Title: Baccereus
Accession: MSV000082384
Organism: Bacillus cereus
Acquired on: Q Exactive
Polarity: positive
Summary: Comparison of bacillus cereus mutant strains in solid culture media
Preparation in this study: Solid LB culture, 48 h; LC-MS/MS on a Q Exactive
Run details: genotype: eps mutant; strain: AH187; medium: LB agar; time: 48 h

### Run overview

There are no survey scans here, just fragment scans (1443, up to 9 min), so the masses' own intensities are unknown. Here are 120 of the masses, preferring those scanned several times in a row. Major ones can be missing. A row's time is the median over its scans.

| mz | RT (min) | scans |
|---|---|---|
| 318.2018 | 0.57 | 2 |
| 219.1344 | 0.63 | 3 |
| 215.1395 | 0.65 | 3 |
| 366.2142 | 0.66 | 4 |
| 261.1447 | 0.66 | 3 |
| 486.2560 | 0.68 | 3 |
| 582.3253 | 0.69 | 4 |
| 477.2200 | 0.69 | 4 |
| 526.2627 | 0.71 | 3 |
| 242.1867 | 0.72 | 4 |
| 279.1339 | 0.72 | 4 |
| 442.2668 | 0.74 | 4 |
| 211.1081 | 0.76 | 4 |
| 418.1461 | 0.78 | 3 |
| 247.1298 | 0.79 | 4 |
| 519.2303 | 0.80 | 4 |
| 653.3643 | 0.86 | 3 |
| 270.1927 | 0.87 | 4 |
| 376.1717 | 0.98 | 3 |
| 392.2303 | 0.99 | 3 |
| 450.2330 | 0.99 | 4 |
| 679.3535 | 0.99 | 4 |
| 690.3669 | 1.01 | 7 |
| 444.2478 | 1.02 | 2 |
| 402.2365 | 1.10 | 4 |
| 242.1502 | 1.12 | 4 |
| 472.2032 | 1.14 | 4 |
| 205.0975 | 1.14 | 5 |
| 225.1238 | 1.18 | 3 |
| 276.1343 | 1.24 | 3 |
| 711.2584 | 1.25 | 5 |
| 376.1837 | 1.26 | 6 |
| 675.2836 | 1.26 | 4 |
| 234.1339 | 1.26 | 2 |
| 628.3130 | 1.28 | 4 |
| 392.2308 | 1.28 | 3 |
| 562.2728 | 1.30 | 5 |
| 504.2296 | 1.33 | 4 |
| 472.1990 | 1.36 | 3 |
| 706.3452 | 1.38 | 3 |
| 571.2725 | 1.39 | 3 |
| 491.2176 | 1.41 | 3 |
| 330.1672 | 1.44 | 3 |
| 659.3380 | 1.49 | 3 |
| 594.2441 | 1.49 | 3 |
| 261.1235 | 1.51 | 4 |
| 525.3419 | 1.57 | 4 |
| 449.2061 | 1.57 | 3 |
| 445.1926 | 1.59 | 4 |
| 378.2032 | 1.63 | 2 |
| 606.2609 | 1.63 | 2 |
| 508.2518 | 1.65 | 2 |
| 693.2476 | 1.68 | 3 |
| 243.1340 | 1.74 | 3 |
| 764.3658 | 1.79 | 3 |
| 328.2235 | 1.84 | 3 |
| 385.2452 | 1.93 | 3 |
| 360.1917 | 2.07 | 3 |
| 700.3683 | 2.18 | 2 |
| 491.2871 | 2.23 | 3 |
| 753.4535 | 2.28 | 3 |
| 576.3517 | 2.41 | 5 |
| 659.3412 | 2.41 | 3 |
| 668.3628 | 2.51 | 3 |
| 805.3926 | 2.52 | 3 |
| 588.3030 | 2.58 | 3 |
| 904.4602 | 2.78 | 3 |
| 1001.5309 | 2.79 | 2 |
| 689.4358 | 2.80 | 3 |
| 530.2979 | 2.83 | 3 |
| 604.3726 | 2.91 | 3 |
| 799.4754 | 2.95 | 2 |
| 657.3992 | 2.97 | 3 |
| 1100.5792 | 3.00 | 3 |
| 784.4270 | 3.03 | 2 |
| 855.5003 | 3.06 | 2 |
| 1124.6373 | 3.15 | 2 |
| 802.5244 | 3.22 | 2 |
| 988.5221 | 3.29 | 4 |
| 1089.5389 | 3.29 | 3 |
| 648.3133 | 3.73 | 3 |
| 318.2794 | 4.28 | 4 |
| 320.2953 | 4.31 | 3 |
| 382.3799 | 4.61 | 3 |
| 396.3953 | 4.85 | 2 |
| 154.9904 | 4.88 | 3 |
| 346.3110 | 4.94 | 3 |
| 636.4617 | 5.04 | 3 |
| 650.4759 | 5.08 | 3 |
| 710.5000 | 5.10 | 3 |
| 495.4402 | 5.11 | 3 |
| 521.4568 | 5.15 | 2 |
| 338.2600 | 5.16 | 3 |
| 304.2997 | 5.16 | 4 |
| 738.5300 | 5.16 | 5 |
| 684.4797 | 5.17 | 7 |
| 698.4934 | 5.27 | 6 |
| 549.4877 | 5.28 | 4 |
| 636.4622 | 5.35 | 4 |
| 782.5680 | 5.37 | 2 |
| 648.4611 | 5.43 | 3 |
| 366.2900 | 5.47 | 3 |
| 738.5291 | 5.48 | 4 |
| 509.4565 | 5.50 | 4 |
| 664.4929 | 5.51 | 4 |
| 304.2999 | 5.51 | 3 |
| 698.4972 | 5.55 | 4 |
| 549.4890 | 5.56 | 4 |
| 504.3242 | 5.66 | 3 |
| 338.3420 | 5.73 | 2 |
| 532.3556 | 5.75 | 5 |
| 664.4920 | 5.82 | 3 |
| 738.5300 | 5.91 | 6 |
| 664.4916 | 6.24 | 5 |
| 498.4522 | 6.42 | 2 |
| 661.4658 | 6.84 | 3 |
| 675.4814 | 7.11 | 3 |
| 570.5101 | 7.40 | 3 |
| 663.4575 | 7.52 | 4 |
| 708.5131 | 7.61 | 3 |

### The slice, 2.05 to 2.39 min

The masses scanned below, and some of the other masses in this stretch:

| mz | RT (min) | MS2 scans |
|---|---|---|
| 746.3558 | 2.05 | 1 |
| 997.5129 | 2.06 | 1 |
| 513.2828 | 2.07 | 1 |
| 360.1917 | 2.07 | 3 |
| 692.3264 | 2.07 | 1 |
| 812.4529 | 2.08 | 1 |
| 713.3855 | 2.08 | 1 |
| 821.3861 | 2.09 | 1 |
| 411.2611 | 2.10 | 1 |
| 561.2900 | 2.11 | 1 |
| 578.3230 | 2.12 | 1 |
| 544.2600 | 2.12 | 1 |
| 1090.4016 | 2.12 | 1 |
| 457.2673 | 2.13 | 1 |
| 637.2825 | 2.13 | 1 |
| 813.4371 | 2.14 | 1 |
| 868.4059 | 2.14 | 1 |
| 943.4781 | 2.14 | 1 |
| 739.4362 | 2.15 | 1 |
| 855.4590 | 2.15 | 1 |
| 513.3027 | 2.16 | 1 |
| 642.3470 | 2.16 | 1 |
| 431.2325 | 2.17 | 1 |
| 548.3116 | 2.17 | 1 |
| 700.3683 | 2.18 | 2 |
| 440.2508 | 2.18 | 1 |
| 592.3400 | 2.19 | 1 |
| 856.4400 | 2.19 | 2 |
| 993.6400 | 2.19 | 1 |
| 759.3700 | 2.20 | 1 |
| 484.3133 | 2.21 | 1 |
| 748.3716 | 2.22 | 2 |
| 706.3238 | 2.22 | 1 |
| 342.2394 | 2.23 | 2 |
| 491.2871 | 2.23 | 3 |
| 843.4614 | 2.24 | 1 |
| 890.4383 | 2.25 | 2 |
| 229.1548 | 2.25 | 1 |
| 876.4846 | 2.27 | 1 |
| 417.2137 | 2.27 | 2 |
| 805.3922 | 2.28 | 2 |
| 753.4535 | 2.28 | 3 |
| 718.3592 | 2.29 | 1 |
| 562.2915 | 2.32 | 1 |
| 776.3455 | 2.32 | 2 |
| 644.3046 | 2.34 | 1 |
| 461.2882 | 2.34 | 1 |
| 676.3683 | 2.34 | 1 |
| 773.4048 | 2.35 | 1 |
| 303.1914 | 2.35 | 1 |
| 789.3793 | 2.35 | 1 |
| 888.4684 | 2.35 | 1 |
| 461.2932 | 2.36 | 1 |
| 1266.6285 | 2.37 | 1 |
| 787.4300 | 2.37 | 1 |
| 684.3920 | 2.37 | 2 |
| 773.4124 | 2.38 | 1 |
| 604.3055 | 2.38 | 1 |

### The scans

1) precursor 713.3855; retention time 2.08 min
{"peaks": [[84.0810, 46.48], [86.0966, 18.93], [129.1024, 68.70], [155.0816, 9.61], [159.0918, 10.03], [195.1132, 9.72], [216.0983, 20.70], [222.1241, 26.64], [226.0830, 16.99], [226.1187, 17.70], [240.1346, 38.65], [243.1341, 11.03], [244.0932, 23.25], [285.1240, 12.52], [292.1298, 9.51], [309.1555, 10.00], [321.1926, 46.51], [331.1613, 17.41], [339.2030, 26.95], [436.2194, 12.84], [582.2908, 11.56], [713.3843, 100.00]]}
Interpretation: Assigned ions: 321.1926 C16H25N4O3+, 129.1024 C6H13N2O+. Ion formula probably C31H53N8O11+. (p = 0.63)

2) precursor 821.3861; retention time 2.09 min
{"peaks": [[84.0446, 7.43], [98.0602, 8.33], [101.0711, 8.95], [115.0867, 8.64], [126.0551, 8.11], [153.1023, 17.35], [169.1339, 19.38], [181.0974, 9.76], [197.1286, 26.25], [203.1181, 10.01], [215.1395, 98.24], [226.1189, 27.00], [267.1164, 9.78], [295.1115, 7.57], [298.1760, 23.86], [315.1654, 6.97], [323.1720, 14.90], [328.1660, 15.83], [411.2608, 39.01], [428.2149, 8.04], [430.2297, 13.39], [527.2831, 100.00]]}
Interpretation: Small ions: 169.1339 C9H17N2O+, 153.1023 C8H13N2O+, 115.0867 C5H11N2O+, 101.0711 C4H9N2O+, 98.0602 C5H8NO+.

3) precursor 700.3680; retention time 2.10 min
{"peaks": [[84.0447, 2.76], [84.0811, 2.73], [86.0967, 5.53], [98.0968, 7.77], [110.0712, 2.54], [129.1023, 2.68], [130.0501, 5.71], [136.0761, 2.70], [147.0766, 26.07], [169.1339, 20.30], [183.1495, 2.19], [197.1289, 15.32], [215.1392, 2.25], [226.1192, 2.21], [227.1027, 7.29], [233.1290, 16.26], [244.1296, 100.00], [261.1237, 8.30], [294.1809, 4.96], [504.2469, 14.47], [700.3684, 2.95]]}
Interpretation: Formula candidates: C40H48F2N5O4+ 0.39. Small ions: 169.1339 C9H17N2O+, 147.0766 C5H11N2O3+, 130.0501 C5H8NO3+, 98.0968 C6H12N+, 86.0967 C5H12N+.

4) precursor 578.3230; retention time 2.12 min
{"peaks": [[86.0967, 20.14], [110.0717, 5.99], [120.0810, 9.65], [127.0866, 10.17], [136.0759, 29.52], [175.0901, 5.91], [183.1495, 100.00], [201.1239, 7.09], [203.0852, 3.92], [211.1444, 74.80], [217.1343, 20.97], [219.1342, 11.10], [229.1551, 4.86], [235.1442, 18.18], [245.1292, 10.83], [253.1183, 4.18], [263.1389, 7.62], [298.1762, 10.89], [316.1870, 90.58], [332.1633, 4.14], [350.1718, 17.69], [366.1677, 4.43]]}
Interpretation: Formula candidates: C33H44N3O6+ 0.32. Small ions: 136.0759 C8H10NO+, 127.0866 C6H11N2O+, 120.0810 C8H10N+, 110.0717 C5H8N3+, 86.0967 C5H12N+. Often a marker: 136.0759 (tyrosine immonium), 86.0967 (leucine or isoleucine immonium); isomers are possible.

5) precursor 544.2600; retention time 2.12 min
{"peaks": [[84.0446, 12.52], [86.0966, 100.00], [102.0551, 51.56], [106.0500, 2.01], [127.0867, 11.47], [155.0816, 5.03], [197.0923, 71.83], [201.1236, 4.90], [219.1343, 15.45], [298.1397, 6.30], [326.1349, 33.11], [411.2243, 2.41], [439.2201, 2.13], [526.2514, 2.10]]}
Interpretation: Likely formula C23H37N5O10 ([M+H]+, ion C23H38N5O10+). (p = 0.71)

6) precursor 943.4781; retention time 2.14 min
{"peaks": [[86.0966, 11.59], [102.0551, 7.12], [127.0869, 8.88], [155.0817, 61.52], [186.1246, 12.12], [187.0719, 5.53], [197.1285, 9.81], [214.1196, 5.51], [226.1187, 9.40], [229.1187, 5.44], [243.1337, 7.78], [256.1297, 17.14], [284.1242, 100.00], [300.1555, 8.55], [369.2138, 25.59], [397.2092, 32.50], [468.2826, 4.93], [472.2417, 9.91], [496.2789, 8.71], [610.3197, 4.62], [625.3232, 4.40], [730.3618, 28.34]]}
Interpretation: Small ions: 155.0817 C7H11N2O2+, 127.0869 C6H11N2O+, 102.0551 C4H8NO2+, 86.0966 C5H12N+.

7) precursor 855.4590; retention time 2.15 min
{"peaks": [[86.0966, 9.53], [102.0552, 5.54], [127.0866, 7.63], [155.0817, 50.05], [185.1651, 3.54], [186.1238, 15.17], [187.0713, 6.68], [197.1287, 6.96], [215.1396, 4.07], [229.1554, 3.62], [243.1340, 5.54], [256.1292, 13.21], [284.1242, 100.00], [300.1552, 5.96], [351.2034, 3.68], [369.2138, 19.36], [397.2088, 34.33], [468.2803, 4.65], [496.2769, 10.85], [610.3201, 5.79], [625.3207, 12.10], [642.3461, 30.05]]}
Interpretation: Assigned ions: 642.3461 C28H48N7O10+, 284.1242 C12H18N3O5+, 186.1238 C8H16N3O2+, 155.0817 C7H11N2O2+. Likely formula C37H62N10O13 ([M+H]+, ion C37H63N10O13+). (p = 0.80)

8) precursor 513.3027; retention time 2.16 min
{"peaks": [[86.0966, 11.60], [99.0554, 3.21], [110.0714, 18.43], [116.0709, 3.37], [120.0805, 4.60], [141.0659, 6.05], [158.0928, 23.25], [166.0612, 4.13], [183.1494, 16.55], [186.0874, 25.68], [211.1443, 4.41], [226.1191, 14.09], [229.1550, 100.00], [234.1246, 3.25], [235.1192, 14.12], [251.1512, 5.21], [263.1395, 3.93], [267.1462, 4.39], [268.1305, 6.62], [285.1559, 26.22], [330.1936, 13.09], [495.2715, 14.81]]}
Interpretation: Small ions: 158.0928 C6H12N3O2+, 141.0659 C6H9N2O2+, 110.0714 C5H8N3+, 86.0966 C5H12N+. Often a marker: 110.0714 (histidine immonium); isomers are possible.

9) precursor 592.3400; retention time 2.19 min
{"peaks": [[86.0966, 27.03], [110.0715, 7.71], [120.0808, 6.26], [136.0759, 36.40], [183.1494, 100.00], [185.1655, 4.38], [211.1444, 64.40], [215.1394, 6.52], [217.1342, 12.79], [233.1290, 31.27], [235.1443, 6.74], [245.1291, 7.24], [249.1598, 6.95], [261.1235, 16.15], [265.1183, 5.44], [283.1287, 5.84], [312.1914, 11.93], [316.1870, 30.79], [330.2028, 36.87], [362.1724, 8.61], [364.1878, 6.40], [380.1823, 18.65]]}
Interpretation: Small ions: 136.0759 C8H10NO+, 120.0808 C8H10N+, 110.0715 C5H8N3+, 86.0966 C5H12N+. Often a marker: 136.0759 (tyrosine immonium), 86.0966 (leucine or isoleucine immonium); isomers are possible.

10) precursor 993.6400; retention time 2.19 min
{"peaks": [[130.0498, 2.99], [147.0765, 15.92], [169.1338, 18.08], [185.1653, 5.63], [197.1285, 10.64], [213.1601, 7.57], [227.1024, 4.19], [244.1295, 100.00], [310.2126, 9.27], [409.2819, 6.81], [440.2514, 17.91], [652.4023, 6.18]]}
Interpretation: Small ions: 169.1338 C9H17N2O+, 147.0765 C5H11N2O3+.

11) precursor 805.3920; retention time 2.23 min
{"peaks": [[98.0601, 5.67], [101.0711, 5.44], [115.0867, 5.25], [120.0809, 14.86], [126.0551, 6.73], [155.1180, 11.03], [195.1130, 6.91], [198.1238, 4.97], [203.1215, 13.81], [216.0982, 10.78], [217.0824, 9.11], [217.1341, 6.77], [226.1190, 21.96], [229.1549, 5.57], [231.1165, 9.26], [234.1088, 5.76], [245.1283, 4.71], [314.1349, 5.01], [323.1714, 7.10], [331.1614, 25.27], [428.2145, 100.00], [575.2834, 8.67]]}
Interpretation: Likely formula C37H56N8O10S ([M+H]+, ion C37H57N8O10S+). (p = 0.88)

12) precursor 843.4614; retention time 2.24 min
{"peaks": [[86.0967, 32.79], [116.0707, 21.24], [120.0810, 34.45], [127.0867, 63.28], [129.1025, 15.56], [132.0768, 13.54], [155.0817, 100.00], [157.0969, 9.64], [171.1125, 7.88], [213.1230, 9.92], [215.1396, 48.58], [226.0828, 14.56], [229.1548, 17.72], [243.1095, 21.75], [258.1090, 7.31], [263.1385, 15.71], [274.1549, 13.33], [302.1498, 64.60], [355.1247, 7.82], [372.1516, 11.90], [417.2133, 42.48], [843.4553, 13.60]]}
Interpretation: Fragment formulas: 302.1498 C16H20N3O3+, 155.0817 C7H11N2O2+. Ion formula probably C41H63N8O11+. (p = 0.51)

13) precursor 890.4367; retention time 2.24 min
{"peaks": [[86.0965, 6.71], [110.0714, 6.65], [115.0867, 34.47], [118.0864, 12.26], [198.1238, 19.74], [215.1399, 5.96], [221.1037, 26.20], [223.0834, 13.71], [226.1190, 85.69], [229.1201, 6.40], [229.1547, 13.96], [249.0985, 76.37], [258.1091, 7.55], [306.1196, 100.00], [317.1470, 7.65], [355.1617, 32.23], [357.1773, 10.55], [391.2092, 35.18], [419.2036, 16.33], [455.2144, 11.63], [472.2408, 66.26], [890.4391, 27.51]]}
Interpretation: Small ions: 118.0864 C5H12NO2+, 115.0867 C5H11N2O+, 110.0714 C5H8N3+, 86.0965 C5H12N+.

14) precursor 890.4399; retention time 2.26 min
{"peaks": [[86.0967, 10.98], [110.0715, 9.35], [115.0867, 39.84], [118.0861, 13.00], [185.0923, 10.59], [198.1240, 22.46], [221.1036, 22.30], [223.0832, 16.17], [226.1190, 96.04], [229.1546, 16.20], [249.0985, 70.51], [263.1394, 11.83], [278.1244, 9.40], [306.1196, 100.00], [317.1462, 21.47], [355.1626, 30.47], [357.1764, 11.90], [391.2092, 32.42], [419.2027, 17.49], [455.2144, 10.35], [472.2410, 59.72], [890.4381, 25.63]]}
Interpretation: Small ions: 118.0861 C5H12NO2+, 115.0867 C5H11N2O+, 110.0715 C5H8N3+, 86.0967 C5H12N+.

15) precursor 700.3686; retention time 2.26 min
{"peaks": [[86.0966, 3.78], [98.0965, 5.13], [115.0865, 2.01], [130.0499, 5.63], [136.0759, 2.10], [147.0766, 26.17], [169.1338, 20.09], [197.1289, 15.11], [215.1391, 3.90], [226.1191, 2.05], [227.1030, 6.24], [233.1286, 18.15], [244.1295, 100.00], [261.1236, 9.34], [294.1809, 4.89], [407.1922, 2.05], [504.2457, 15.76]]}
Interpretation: Ion formula probably C34H50N7O9+. This ion alone may not settle the call. (p = 0.88)

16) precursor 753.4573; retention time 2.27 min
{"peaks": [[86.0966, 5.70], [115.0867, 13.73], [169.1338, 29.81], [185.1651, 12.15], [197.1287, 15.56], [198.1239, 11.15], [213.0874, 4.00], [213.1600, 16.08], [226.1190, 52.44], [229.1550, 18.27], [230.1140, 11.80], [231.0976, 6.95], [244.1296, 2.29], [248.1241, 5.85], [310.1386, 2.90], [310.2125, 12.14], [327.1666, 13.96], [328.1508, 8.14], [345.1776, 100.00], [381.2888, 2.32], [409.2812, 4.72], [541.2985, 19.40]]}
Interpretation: Small ions: 169.1338 C9H17N2O+, 115.0867 C5H11N2O+, 86.0966 C5H12N+.

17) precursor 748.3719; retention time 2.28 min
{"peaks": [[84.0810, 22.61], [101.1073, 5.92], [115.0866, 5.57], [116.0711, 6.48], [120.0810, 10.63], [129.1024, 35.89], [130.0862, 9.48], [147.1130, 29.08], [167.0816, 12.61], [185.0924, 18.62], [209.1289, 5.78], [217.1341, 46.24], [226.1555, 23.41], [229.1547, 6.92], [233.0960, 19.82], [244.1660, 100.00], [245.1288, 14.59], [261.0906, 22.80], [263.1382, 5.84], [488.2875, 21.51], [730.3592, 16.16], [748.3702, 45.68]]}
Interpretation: Assigned product ions: 244.1660 C11H22N3O3+, 217.1341 C13H17N2O+, 129.1024 C6H13N2O+. [M+H]+ of C35H53N7O9S; probably CSCCC(NC(=O)C(N)CCC(=O)O)C(=O)N1CCCC1C(=O)NC(Cc1ccccc1)C(=O)N1CCCC1C(=O)NC(CCCCN)C(=O)O or a near isomer. (p = 0.78) Likely class: Polypeptides.

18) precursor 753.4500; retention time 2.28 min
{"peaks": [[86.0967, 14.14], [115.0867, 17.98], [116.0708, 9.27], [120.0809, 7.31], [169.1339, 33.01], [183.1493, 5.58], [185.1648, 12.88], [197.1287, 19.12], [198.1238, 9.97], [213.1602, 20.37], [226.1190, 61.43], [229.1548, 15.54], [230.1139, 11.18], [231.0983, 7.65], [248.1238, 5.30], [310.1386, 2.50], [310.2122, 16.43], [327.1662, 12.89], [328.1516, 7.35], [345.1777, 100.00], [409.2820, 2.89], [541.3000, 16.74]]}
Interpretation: Peaks explained: 226.1190 C10H16N3O3+, 213.1602 C11H21N2O2+, 169.1339 C9H17N2O+. Likely formula C35H60N8O10 ([M+H]+, ion C35H61N8O10+). (p = 0.79).
Ranked candidates for C35H60N8O10 [M+H]+: CC(C)CC(NC(=O)C(N)C(C)C)C(=O)N1CCCC1C(=O)NC(C(=O)N1CCCC1C(=O)NC(CCC(N)=O)C(=O)NC(C(=O)O)C(C)O)C(C)C (in silico) 0.06; CCC(C)C(NC(=O)C(N)C(C)C)C(=O)N1CCCC1C(=O)NC(C(=O)N1CCCC1C(=O)NC(CCC(N)=O)C(=O)NC(C(=O)O)C(C)O)C(C)C (in silico) 0.04; none of these 0.90

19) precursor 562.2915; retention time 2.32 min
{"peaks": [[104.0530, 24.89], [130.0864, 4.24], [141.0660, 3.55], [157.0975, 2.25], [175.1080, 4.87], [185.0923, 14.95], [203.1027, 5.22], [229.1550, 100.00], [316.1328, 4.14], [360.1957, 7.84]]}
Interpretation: Likely formula C24H43N5O8S ([M+H]+, ion C24H44N5O8S+). (p = 0.93).
Ranked candidates for C24H43N5O8S [M+H]+: CSCCC(NC(=O)C(NC(=O)C(N)C(C)O)C(C)O)C(=O)N1CCCC1C(=O)NC(CC(C)C)C(=O)O (in silico) 0.07; CCC(C)C(NC(=O)C1CCCN1C(=O)C(CCSC)NC(=O)C(NC(=O)C(N)C(C)O)C(C)O)C(=O)O (in silico) 0.05; none of these 0.88

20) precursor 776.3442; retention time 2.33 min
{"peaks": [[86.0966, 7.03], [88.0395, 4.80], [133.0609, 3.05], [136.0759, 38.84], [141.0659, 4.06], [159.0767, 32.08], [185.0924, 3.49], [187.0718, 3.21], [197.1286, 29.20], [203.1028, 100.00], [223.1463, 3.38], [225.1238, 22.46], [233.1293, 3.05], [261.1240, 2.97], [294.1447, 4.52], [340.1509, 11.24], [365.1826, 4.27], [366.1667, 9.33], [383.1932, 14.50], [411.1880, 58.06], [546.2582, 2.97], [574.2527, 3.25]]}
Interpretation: Assigned product ions: 203.1028 C8H15N2O4+, 159.0767 C6H11N2O3+, 136.0759 C8H10NO+. Likely formula C35H49N7O13 ([M+H]+, ion C35H50N7O13+). (p = 0.91).
Ranked candidates for C35H49N7O13 [M+H]+: CC(C)CC(NC(=O)C1CCC(=O)N1)C(=O)NC(CC(=O)O)C(=O)NC(C)C(=O)NC(Cc1ccc(O)cc1)C(=O)N1CCCC1C(=O)NC(CO)C(=O)O (in silico) 0.10; none of these 0.90

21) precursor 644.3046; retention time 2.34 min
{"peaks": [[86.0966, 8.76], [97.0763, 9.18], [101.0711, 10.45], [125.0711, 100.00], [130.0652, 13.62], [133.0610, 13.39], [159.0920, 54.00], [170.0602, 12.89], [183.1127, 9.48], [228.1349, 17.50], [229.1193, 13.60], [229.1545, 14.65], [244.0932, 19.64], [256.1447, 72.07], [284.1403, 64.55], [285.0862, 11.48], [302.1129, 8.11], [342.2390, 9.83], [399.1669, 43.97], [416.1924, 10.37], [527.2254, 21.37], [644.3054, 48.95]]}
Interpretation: Peaks explained: 284.1403 C16H18N3O2+, 256.1447 C15H18N3O+, 125.0711 C6H9N2O+. Likely formula C30H41N7O9 ([M+H]+, ion C30H42N7O9+). (p = 0.99).
Ranked candidates for C30H41N7O9 [M+H]+: CC(C)C(NC(=O)C(CCC(N)=O)NC(=O)C(CC(=O)O)NC(=O)C(Cc1c[nH]c2ccccc12)NC(=O)C1CCCN1)C(=O)O (in silico) 0.20; none of these 0.80

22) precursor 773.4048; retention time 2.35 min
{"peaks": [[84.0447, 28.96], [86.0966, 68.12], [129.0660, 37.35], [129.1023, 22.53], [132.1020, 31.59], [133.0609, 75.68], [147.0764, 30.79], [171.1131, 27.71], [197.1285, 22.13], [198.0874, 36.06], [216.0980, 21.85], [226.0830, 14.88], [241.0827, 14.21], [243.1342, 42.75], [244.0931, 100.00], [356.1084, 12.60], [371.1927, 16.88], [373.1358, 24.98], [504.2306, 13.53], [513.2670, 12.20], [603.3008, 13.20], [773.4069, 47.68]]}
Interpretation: Fragments: 244.0931 C9H14N3O5+, 133.0609 C4H9N2O3+, 86.0966 C5H12N+. Likely formula C33H56N8O13 ([M+H]+, ion C33H57N8O13+). (p = 0.94)

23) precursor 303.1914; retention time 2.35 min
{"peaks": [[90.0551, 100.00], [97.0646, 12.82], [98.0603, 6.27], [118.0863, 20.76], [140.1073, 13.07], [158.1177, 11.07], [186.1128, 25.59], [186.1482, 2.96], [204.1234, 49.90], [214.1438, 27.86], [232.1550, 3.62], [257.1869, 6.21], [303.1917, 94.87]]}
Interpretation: Fragments: 214.1438 C11H20NO3+, 204.1234 C9H18NO4+, 186.1128 C9H16NO3+, 140.1073 C8H14NO+, 118.0863 C5H12NO2+, 90.0551 C3H8NO2+. Likely formula C14H26N2O5 ([M+H]+, ion C14H27N2O5+). (p = 0.86) Likely class: Carboxylic acids and derivatives.

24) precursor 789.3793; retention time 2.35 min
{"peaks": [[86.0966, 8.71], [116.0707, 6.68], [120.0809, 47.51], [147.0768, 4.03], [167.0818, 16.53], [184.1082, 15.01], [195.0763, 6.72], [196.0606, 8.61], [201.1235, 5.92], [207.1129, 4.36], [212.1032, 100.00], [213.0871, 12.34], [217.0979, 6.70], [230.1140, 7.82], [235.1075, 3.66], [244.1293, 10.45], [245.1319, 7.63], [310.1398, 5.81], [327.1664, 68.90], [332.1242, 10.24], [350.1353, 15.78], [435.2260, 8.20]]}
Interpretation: Peaks explained: 244.1293 C10H18N3O4+, 213.0871 C9H13N2O4+, 212.1032 C9H14N3O3+, 184.1082 C8H14N3O2+, 167.0818 C8H11N2O2+, 120.0809 C8H10N+. Likely formula C36H52N8O12 ([M+H]+, ion C36H53N8O12+). (p = 0.98)

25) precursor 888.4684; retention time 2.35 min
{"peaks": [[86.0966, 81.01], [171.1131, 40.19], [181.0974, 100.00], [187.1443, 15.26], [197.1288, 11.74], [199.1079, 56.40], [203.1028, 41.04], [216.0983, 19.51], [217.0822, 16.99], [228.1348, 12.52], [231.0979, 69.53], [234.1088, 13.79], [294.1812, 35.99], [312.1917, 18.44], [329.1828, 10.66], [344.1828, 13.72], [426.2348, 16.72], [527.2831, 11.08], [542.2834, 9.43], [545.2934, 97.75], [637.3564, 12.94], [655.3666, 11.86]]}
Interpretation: Fragments: 181.0974 C9H13N2O2+, 86.0966 C5H12N+. Likely formula C38H65N9O15 ([M+H]+, ion C38H66N9O15+). (p = 0.80) Likely class: Polypeptides.

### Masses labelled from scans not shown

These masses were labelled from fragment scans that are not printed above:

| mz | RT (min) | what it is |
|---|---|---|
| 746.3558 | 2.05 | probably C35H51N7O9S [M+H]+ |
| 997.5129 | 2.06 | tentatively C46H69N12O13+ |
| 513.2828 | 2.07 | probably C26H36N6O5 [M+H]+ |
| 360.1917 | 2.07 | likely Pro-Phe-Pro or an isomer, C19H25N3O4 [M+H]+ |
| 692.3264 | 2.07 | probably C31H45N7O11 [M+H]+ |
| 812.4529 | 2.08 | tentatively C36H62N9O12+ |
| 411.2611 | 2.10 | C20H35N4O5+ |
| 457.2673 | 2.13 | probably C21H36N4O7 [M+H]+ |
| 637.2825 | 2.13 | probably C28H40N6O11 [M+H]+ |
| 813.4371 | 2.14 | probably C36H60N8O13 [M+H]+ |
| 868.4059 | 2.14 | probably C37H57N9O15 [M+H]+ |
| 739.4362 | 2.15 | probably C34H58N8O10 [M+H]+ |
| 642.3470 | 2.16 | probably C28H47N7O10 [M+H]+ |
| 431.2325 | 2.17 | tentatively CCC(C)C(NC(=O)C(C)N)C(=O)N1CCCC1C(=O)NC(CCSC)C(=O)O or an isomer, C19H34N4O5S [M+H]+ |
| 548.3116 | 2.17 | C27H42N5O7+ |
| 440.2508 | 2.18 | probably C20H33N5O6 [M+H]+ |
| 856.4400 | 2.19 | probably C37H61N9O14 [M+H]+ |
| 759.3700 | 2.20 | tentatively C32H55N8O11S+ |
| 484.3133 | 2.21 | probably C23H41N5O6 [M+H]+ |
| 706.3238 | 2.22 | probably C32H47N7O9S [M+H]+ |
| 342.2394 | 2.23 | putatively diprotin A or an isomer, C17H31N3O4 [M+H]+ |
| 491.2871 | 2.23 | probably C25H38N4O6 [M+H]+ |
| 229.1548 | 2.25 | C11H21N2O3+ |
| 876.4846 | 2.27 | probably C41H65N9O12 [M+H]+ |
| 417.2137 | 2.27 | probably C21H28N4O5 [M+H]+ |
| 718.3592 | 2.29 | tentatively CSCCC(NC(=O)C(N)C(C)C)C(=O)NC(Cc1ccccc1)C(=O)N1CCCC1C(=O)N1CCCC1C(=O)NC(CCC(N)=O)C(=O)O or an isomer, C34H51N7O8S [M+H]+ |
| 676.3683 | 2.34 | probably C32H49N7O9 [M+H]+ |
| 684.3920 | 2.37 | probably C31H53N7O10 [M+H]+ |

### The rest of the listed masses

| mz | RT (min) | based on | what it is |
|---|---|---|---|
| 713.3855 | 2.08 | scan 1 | tentatively C31H53N8O11+ |
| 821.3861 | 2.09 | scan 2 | unknown |
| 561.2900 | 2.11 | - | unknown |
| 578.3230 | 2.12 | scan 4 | unknown |
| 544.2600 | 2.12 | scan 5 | probably C23H37N5O10 [M+H]+ |
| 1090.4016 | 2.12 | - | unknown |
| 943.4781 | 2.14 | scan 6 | unknown |
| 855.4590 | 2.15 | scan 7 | probably C37H62N10O13 [M+H]+ |
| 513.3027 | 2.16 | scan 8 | unknown |
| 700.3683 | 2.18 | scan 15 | tentatively C34H50N7O9+ |
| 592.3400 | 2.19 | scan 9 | unknown |
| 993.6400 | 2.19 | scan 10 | unknown |
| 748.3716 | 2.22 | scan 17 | likely CSCCC(NC(=O)C(N)CCC(=O)O)C(=O)N1CCCC1C(=O)NC(Cc1ccccc1)C(=O)N1CCCC1C(=O)NC(CCCCN)C(=O)O or an isomer, C35H53N7O9S [M+H]+ |
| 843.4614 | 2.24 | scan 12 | tentatively C41H63N8O11+ |
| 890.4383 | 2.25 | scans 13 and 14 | unknown |
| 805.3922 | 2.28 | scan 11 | probably C37H56N8O10S [M+H]+ |
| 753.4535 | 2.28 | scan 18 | probably C35H60N8O10 [M+H]+ |
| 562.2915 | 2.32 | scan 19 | probably C24H43N5O8S [M+H]+ |
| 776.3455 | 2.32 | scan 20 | probably C35H49N7O13 [M+H]+ |
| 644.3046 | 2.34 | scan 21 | probably C30H41N7O9 [M+H]+ |
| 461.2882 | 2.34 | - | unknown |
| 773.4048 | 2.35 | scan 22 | probably C33H56N8O13 [M+H]+ |
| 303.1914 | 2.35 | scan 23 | probably C14H26N2O5 [M+H]+ |
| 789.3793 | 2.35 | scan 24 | probably C36H52N8O12 [M+H]+ |
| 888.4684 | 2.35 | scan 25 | probably C38H65N9O15 [M+H]+ |
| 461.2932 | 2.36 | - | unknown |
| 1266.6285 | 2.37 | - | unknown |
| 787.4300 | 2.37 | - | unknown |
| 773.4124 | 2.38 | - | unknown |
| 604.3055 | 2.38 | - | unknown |